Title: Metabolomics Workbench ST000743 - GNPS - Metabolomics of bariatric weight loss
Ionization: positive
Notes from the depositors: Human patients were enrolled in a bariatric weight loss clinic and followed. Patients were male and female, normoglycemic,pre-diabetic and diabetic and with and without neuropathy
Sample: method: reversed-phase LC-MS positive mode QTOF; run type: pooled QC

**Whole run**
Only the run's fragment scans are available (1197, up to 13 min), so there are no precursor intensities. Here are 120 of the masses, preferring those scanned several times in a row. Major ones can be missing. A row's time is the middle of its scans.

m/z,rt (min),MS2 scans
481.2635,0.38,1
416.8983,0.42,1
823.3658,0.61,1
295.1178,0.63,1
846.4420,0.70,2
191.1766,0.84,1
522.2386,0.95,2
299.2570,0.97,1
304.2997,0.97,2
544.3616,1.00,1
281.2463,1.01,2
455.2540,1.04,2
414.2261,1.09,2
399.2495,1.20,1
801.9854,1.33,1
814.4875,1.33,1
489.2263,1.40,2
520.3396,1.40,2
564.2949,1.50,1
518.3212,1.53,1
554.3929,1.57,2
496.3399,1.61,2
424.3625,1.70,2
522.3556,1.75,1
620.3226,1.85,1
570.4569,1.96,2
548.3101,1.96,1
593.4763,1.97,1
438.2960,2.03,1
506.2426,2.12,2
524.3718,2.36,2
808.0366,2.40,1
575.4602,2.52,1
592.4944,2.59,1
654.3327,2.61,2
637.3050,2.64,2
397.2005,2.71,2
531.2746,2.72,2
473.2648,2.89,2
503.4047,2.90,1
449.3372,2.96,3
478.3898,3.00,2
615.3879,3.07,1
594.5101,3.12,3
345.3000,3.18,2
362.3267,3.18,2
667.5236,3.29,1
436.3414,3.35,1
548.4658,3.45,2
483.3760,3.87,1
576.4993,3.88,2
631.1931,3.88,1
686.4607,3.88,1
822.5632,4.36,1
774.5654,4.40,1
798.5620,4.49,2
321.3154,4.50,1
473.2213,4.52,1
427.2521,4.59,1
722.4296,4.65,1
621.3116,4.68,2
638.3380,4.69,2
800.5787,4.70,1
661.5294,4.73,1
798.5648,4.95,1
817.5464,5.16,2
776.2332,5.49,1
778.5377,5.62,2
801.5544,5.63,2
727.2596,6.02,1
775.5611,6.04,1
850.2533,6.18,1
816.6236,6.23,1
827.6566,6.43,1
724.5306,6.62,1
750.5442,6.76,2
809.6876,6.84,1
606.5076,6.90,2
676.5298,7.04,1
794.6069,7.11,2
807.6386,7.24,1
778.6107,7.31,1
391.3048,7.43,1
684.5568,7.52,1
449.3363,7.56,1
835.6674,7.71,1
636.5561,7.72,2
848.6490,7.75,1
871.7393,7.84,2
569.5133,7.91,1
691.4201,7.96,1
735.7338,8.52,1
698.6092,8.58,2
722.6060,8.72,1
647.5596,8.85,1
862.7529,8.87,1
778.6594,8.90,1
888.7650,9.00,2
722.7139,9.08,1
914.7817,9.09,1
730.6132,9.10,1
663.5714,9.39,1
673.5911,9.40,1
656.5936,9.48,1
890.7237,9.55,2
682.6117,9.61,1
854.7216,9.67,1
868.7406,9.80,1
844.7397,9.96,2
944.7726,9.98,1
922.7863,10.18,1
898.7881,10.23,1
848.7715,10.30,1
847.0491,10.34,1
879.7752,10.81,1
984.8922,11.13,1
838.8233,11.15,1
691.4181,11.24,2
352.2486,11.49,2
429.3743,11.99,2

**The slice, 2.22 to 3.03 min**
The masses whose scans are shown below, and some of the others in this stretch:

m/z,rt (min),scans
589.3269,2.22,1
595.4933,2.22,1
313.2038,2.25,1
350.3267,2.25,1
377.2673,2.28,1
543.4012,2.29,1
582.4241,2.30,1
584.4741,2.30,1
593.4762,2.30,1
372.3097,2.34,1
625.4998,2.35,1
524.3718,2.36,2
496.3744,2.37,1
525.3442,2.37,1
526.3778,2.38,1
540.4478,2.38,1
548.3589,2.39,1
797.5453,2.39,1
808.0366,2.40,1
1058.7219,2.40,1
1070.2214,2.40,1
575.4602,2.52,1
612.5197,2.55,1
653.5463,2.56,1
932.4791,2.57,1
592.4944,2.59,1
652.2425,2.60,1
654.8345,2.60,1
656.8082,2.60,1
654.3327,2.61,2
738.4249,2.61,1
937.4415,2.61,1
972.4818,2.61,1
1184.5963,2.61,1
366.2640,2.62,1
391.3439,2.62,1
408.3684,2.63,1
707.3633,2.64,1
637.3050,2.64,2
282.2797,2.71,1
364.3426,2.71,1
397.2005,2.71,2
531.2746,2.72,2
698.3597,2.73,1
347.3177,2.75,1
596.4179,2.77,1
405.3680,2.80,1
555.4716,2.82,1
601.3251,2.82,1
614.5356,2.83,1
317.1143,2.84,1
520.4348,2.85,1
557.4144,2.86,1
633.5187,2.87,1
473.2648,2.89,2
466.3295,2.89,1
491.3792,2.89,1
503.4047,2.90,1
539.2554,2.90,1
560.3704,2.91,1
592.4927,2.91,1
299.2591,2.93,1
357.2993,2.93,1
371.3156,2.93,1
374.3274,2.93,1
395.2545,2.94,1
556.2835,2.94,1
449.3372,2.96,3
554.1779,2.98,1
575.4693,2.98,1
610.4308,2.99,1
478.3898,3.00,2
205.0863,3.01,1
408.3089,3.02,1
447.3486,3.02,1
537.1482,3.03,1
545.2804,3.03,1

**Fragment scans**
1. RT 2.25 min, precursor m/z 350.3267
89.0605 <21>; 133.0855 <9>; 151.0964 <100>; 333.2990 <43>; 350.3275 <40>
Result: Tentatively 2-[2-(2-tridecoxyethoxy)ethoxy]ethanol, CCCCCCCCCCCCCOCCOCCOCCO or a related isomer (C19H40O4, [M+NH4]+). (p = 0.51). Likely class: Organooxygen compounds.
Assigned peaks:
- m/z 151.0964 C6H15O4+
- m/z 333.2990 C19H41O4+
- m/z 350.3275 C19H44NO4+ precursor

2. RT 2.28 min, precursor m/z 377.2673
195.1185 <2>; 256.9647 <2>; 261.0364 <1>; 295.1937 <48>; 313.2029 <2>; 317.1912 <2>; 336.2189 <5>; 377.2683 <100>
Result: Composition C21H38NaO4+; not identified further. This ion alone may not settle the call.

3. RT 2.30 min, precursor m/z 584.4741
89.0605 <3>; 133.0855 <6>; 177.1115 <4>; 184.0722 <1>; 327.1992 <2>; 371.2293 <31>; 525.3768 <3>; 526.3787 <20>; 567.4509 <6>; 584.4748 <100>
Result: Tentatively CCCCCCCCCCCCCCOCCOCCOCCOCCOCCOCCOCCOCCO or a related isomer (C30H62O9, [M+NH4]+). (p = 0.51). Likely class: Organooxygen compounds.
Assigned peaks:
- m/z 89.0605 C4H9O2+
- m/z 133.0855 C6H13O3+
- m/z 177.1115 C8H17O4+
- m/z 371.2293 C16H35O9+
- m/z 584.4748 C30H66NO9+ precursor
Structure candidates for C30H62O9 [M+NH4]+, most likely first:
- CCCCCCCCCCCCCCOCCOCCOCCOCCOCCOCCOCCOCCO (0.39)
- CCCCCCCCCCCCC(C)OCCOCCOCCOCCOCCOCCOCCOCCO (in silico) (0.05)
- something else (0.56)

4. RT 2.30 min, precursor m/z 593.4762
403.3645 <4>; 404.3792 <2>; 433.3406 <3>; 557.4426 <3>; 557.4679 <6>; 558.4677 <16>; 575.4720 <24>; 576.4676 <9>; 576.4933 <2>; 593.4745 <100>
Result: Ion formula probably C36H65O6+. The call may need more than this one scan.

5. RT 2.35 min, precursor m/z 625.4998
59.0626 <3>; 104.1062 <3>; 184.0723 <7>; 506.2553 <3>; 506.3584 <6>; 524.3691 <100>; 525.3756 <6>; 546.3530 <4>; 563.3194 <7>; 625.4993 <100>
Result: Composition C32H69N2O9+; not identified further. This ion alone may not settle the call.

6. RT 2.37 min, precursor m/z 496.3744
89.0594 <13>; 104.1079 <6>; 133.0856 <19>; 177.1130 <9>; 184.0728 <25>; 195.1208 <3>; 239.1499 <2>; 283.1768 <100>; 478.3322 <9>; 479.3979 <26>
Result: Ion formula probably C25H55NO6P+.

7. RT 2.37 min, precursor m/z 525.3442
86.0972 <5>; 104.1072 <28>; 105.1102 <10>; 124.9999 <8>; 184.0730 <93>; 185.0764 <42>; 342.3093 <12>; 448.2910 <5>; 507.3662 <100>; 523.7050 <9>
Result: Small ions: 104.1072 C5H14NO+, 86.0972 C5H12N+. Possible markers: 104.1072 (choline). Formula: undetermined. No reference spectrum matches.

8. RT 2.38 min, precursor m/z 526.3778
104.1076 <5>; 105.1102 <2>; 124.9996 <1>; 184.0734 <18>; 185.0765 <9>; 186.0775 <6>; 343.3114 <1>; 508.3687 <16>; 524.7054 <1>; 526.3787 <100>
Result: Losses from the precursor: H2O to 508.3687. Small ions: 104.1076 C5H14NO+. Possible markers: 104.1076 (choline). Formula: undetermined. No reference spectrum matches.

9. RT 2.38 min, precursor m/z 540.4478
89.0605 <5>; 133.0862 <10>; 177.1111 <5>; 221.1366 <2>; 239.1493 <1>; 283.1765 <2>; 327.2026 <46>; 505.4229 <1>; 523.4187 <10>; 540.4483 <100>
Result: C28H62NO8+; most likely C28H58O8 as [M+NH4]+. No structure assigned. (p = 0.87).
Assigned peaks:
- m/z 327.2026 C14H31O8+
- m/z 523.4187 C28H59O8+
- m/z 540.4483 C28H62NO8+ precursor
Structure candidates for C28H58O8 [M+NH4]+, most likely first:
- CCCCCCCCCCCCCCOCCOCCOCCOCCOCCOCCOCCO (0.26)
- CCCCCCCCCCCCC(C)OCCOCCOCCOCCOCCOCCOCCO (in silico) (0.06)
- something else (0.68)

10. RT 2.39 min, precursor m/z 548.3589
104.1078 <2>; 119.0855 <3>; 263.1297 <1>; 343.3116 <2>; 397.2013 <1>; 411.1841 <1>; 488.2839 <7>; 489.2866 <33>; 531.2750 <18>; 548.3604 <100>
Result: Ion formula probably C26H54NNaO7P+. The selected precursor is its M+2 isotope peak.

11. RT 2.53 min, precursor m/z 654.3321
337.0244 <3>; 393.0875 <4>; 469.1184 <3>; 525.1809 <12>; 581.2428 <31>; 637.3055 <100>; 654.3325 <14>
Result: [M+NH4]+ of C33H50O8P2; best candidate, uncertain: CC(C)(C)c1ccc(OP2(=O)OCC3(CO2)COP(=O)(Oc2ccc(C(C)(C)C)cc2C(C)(C)C)OC3)c(C(C)(C)C)c1. (p = 0.63).
Assigned peaks:
- m/z 393.0875 C15H23O8P2+
- m/z 525.1809 C25H35O8P2+
- m/z 581.2428 C29H43O8P2+
- m/z 637.3055 C33H51O8P2+
- m/z 654.3325 C33H54NO8P2+ precursor
Structure candidates for C33H50O8P2 [M+NH4]+, most likely first:
- CC(C)(C)c1ccc(OP2(=O)OCC3(CO2)COP(=O)(Oc2ccc(C(C)(C)C)cc2C(C)(C)C)OC3)c(C(C)(C)C)c1 (0.63)
- something else (0.37)

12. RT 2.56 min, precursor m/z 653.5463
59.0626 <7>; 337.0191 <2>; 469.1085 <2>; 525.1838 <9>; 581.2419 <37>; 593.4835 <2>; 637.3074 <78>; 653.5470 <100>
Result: Composition C38H73N2O6+; not identified further. This ion alone may not settle the call. Much of the strong signal is not assigned to this ion.

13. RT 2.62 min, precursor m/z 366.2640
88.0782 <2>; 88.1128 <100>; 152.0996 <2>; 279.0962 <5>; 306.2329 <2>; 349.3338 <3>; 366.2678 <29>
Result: Small ions: 88.1128 C5H14N+. Ranked ion formulas (unconfirmed): C21H36NO4+ 0.69. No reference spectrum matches.

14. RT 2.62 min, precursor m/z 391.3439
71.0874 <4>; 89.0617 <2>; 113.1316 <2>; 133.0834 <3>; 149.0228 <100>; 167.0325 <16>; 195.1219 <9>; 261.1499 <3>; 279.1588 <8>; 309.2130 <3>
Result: Ion formula probably C22H47O5+. This ion alone may not settle the call.

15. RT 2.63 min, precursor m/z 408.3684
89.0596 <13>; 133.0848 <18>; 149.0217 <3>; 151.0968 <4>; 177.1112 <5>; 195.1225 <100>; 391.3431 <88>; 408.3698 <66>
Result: Tentatively 2-[2-[2-(2-tetradecoxyethoxy)ethoxy]ethoxy]ethanol, CCCCCCCCCCCCCCOCCOCCOCCOCCO or a related isomer (C22H46O5, [M+NH4]+). (p = 0.51). Likely class: Organooxygen compounds.
Assigned peaks:
- m/z 195.1225 C8H19O5+
- m/z 391.3431 C22H47O5+
- m/z 408.3698 C22H50NO5+ precursor

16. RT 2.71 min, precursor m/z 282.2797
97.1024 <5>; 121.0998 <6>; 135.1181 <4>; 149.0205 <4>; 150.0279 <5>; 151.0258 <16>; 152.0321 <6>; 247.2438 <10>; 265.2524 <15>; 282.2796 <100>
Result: Ion formula probably C18H36NO+.

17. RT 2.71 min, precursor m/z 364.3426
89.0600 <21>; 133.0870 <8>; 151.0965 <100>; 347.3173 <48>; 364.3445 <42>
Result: [M+NH4]+ of C20H42O4; probably 2-[2-(2-tetradecoxyethoxy)ethoxy]ethanol, CCCCCCCCCCCCCCOCCOCCOCCO or a near isomer. (p = 0.72). Likely class: Organooxygen compounds.
Assigned peaks:
- m/z 151.0965 C6H15O4+
- m/z 347.3173 C20H43O4+
- m/z 364.3445 C20H46NO4+ precursor

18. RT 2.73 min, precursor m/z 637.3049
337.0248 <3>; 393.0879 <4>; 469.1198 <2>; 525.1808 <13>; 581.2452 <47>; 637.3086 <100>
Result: This mass peaks at the same time as that of scan 11, and together they fit one molecule, C33H50O8P2, as [M+NH4]+ there and [M+H]+ here. That would make the ion C33H51O8P2+.
Assigned peaks:
- m/z 393.0879 C15H23O8P2+
- m/z 469.1198 C21H27O8P2+
- m/z 525.1808 C25H35O8P2+
- m/z 581.2452 C29H43O8P2+
- m/z 637.3086 C33H51O8P2+ precursor

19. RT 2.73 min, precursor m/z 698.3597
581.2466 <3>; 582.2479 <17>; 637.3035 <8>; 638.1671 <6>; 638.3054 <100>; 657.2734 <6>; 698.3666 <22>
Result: Formula: undetermined. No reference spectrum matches.

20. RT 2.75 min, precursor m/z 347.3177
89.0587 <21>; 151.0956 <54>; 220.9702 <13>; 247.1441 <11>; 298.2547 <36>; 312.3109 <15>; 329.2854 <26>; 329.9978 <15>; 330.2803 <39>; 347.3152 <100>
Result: Ion formula probably C20H43O4+. This scan alone may not settle the call.

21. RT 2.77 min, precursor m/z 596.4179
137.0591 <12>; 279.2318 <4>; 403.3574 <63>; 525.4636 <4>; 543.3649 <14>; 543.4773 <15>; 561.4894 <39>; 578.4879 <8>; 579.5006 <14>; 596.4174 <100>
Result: C33H58NO8+; most likely C33H54O8 as [M+NH4]+. No structure assigned.

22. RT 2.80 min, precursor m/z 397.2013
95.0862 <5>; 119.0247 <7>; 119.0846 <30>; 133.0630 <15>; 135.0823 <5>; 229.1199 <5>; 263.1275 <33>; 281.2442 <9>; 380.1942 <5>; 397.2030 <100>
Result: Ion formula probably C24H29O5+. (p = 0.56).
Assigned peaks:
- m/z 95.0862 C7H11+
- m/z 119.0846 C9H11+
- m/z 263.1275 C15H19O4+
- m/z 397.2030 C24H29O5+ precursor

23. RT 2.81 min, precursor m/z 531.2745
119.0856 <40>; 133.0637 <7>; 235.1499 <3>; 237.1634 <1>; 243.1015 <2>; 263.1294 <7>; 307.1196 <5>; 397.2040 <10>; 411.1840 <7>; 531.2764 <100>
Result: Ion formula probably C33H39O6+. This ion alone may not settle the call. (p = 0.65).
Assigned peaks:
- m/z 119.0856 C9H11+
- m/z 243.1015 C15H15O3+
- m/z 531.2764 C33H39O6+ precursor

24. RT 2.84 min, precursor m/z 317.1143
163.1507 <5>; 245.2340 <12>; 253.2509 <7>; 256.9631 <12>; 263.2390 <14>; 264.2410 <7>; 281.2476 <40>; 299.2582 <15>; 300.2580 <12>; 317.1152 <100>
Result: Formula: undetermined. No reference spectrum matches.

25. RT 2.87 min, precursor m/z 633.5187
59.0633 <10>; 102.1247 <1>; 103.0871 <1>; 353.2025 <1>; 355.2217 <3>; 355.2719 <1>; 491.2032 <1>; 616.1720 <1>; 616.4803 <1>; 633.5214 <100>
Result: Ion formula probably C38H69N2O5+. This ion alone may not settle the call.

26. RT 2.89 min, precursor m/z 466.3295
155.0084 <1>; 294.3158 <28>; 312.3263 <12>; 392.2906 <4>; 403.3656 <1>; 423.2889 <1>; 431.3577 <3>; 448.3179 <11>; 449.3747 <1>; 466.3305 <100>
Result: C23H49NO6P+; most likely C23H48NO6P as [M+H]+. No structure assigned. (p = 0.98). Likely class: Glycerophospholipids.
Assigned peaks:
- m/z 294.3158 C20H40N+
- m/z 312.3263 C20H42NO+
- m/z 392.2906 C20H43NO4P+
- m/z 448.3179 C23H47NO5P+
- m/z 466.3305 C23H49NO6P+ precursor

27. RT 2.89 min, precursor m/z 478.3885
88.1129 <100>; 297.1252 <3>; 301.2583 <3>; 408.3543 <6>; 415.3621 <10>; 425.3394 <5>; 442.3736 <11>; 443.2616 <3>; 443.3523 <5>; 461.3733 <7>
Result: Ranked ion formulas (unconfirmed): C29H52NO4+ 0.57. Under C29H52NO4+: fragments: 443.3523 C29H47O3+, 425.3394 C29H45O2+, 88.1129 C5H14N+. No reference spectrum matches.

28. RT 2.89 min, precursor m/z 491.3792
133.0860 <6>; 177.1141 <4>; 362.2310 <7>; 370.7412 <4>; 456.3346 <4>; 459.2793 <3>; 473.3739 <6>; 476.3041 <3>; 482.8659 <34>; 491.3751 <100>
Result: Small ions: 133.0860 C6H13O3+. Possible markers: 133.0860 (polyethylene glycol unit). Formula: undetermined. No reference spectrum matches.

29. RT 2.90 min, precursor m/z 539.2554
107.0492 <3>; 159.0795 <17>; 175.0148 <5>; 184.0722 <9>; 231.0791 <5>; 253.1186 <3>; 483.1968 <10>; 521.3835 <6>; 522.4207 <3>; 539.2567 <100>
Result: Small ions: 107.0492 C7H7O+. Formula: undetermined. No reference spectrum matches.

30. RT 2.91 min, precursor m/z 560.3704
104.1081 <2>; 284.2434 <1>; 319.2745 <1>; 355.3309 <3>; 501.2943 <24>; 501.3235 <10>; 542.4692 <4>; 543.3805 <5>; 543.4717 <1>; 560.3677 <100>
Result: A weak lead: LPC 19:0, C27H56NO7P, [M+Na]+. This ion alone may not settle the call. (p = 0.62).
Assigned peaks:
- m/z 501.2943 C24H47NaO7P+
- m/z 560.3677 C27H56NNaO7P+ precursor

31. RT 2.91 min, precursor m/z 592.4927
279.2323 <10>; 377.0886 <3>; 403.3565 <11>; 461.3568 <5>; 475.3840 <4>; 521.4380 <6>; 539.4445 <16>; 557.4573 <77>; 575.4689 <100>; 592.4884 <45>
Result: C36H66NO5+; most likely C36H62O5 as [M+NH4]+. No structure assigned. (p = 0.92).
Assigned peaks:
- m/z 279.2323 C18H31O2+
- m/z 403.3565 C27H47O2+
- m/z 521.4380 C36H57O2+
- m/z 539.4445 C36H59O3+
- m/z 557.4573 C36H61O4+
- m/z 575.4689 C36H63O5+
- m/z 592.4884 C36H66NO5+ precursor

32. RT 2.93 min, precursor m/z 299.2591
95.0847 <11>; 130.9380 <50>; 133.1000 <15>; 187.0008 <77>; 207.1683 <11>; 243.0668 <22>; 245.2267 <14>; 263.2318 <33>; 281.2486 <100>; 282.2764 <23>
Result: C18H35O3+; most likely C18H34O3 as [M+H]+. No structure assigned.

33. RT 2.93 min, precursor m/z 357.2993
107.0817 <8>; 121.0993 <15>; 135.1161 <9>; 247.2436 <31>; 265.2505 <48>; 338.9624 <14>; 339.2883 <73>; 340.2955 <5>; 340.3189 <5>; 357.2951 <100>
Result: Losses from the precursor: H2O to 339.2883. Small ions: 135.1161 C10H15+, 107.0817 C3H11N2O2+. Formula: undetermined. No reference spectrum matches.

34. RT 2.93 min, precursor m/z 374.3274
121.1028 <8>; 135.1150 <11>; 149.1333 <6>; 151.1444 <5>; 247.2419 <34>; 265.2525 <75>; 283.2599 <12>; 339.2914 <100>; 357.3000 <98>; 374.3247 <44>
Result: Composition C21H44NO4+; not identified further. This ion alone may not settle the call. (p = 0.95).
Assigned peaks:
- m/z 149.1333 C11H17+
- m/z 247.2419 C18H31+
- m/z 265.2525 C18H33O+
- m/z 357.3000 C21H41O4+
- m/z 374.3247 C21H44NO4+ precursor

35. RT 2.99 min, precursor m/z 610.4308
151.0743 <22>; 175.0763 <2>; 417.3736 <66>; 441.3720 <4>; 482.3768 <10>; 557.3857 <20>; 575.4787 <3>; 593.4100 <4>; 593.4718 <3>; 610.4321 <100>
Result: C34H60NO8+; most likely C34H56O8 as [M+NH4]+. No structure assigned. (p = 1.00). Likely class: Prenol lipids.
Assigned peaks:
- m/z 417.3736 C28H49O2+
- m/z 441.3720 C30H49O2+
- m/z 482.3768 C32H50O3+•
- m/z 557.3857 C34H53O6+
- m/z 610.4321 C34H60NO8+ precursor
Structure candidates for C34H56O8 [M+NH4]+, most likely first:
- Cc1c(OC2OC(C(=O)O)C(O)C(O)C2O)cc2c(c1C)OC(C)(CCCC(C)CCCC(C)CCCC(C)C)CC2 (in silico) (0.19)
- something else (0.81)

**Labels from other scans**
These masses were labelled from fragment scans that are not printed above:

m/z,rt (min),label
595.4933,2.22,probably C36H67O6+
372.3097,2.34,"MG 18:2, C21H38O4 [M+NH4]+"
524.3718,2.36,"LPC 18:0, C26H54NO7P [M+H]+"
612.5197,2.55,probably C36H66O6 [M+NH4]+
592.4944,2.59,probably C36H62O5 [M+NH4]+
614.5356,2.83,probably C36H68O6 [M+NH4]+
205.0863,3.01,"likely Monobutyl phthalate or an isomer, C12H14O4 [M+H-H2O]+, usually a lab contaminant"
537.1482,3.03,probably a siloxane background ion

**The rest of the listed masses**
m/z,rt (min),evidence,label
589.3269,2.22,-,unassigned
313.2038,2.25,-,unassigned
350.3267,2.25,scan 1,"tentatively 2-[2-(2-tridecoxyethoxy)ethoxy]ethanol or an isomer, C19H40O4 [M+NH4]+, usually a lab contaminant"
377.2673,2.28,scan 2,probably C21H38NaO4+
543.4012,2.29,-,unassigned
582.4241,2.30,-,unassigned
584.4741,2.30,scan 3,"tentatively CCCCCCCCCCCCCCOCCOCCOCCOCCOCCOCCOCCOCCO or an isomer, C30H62O9 [M+NH4]+, usually a lab contaminant"
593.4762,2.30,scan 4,tentatively C36H65O6+
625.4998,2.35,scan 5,probably C32H69N2O9+
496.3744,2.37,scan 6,tentatively C25H55NO6P+
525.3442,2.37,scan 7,unassigned
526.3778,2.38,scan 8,unassigned
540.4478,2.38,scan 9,probably C28H58O8 [M+NH4]+
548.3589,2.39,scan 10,perhaps an isotope peak of C26H54NNaO7P+
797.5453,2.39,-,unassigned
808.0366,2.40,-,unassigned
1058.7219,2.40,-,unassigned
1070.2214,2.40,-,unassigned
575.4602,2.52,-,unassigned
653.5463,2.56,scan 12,probably C38H73N2O6+ (the spectrum may be mixed)
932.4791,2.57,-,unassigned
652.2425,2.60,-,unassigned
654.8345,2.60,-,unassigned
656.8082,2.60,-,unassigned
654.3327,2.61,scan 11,"tentatively CC(C)(C)c1ccc(OP2(=O)OCC3(CO2)COP(=O)(Oc2ccc(C(C)(C)C)cc2C(C)(C)C)OC3)c(C(C)(C)C)c1, C33H50O8P2 [M+NH4]+, usually a lab contaminant"
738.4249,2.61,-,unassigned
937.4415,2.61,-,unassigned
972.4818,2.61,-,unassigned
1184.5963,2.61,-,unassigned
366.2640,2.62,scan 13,unassigned
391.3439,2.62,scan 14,tentatively C22H47O5+
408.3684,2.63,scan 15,"tentatively 2-[2-[2-(2-tetradecoxyethoxy)ethoxy]ethoxy]ethanol or an isomer, C22H46O5 [M+NH4]+, usually a lab contaminant"
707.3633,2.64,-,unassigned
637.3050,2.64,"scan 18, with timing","probably [M+H]+ of the molecule that gives 654.3327 (C33H50O8P2), usually a lab contaminant"
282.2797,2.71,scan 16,tentatively C18H36NO+
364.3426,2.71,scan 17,"likely 2-[2-(2-tetradecoxyethoxy)ethoxy]ethanol or an isomer, C20H42O4 [M+NH4]+, usually a lab contaminant"
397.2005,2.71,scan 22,tentatively C24H29O5+
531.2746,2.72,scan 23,tentatively C33H39O6+
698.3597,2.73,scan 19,unassigned
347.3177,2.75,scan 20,tentatively C20H43O4+
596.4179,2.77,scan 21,probably C33H54O8 [M+NH4]+
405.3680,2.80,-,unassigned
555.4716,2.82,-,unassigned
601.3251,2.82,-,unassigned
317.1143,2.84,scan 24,unassigned
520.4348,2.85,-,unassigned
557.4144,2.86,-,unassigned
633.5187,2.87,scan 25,tentatively C38H69N2O5+
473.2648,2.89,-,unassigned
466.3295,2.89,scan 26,probably C23H48NO6P [M+H]+
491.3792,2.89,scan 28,unassigned
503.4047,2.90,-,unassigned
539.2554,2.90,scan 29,unassigned
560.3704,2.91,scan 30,"tentatively LPC 19:0, C27H56NO7P [M+Na]+"
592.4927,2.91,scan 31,probably C36H62O5 [M+NH4]+
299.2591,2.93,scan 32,probably C18H34O3 [M+H]+
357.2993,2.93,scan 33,unassigned
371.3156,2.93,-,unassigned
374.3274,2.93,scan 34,probably C21H44NO4+
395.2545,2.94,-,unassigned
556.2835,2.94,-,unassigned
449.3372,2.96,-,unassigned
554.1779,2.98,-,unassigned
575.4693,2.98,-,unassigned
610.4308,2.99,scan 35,probably C34H56O8 [M+NH4]+
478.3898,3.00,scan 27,unassigned
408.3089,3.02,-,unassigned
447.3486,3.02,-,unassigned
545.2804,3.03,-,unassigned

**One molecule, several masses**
- At 2.61 min, 2 masses probably come from one molecule, tentatively CC(C)(C)c1ccc(OP2(=O)OCC3(CO2)COP(=O)(Oc2ccc(C(C)(C)C)cc2C(C)(C)C)OC3)c(C(C)(C)C)c1 (C33H50O8P2), usually a lab contaminant: 654.3327 [M+NH4]+ and 637.3050 [M+H]+.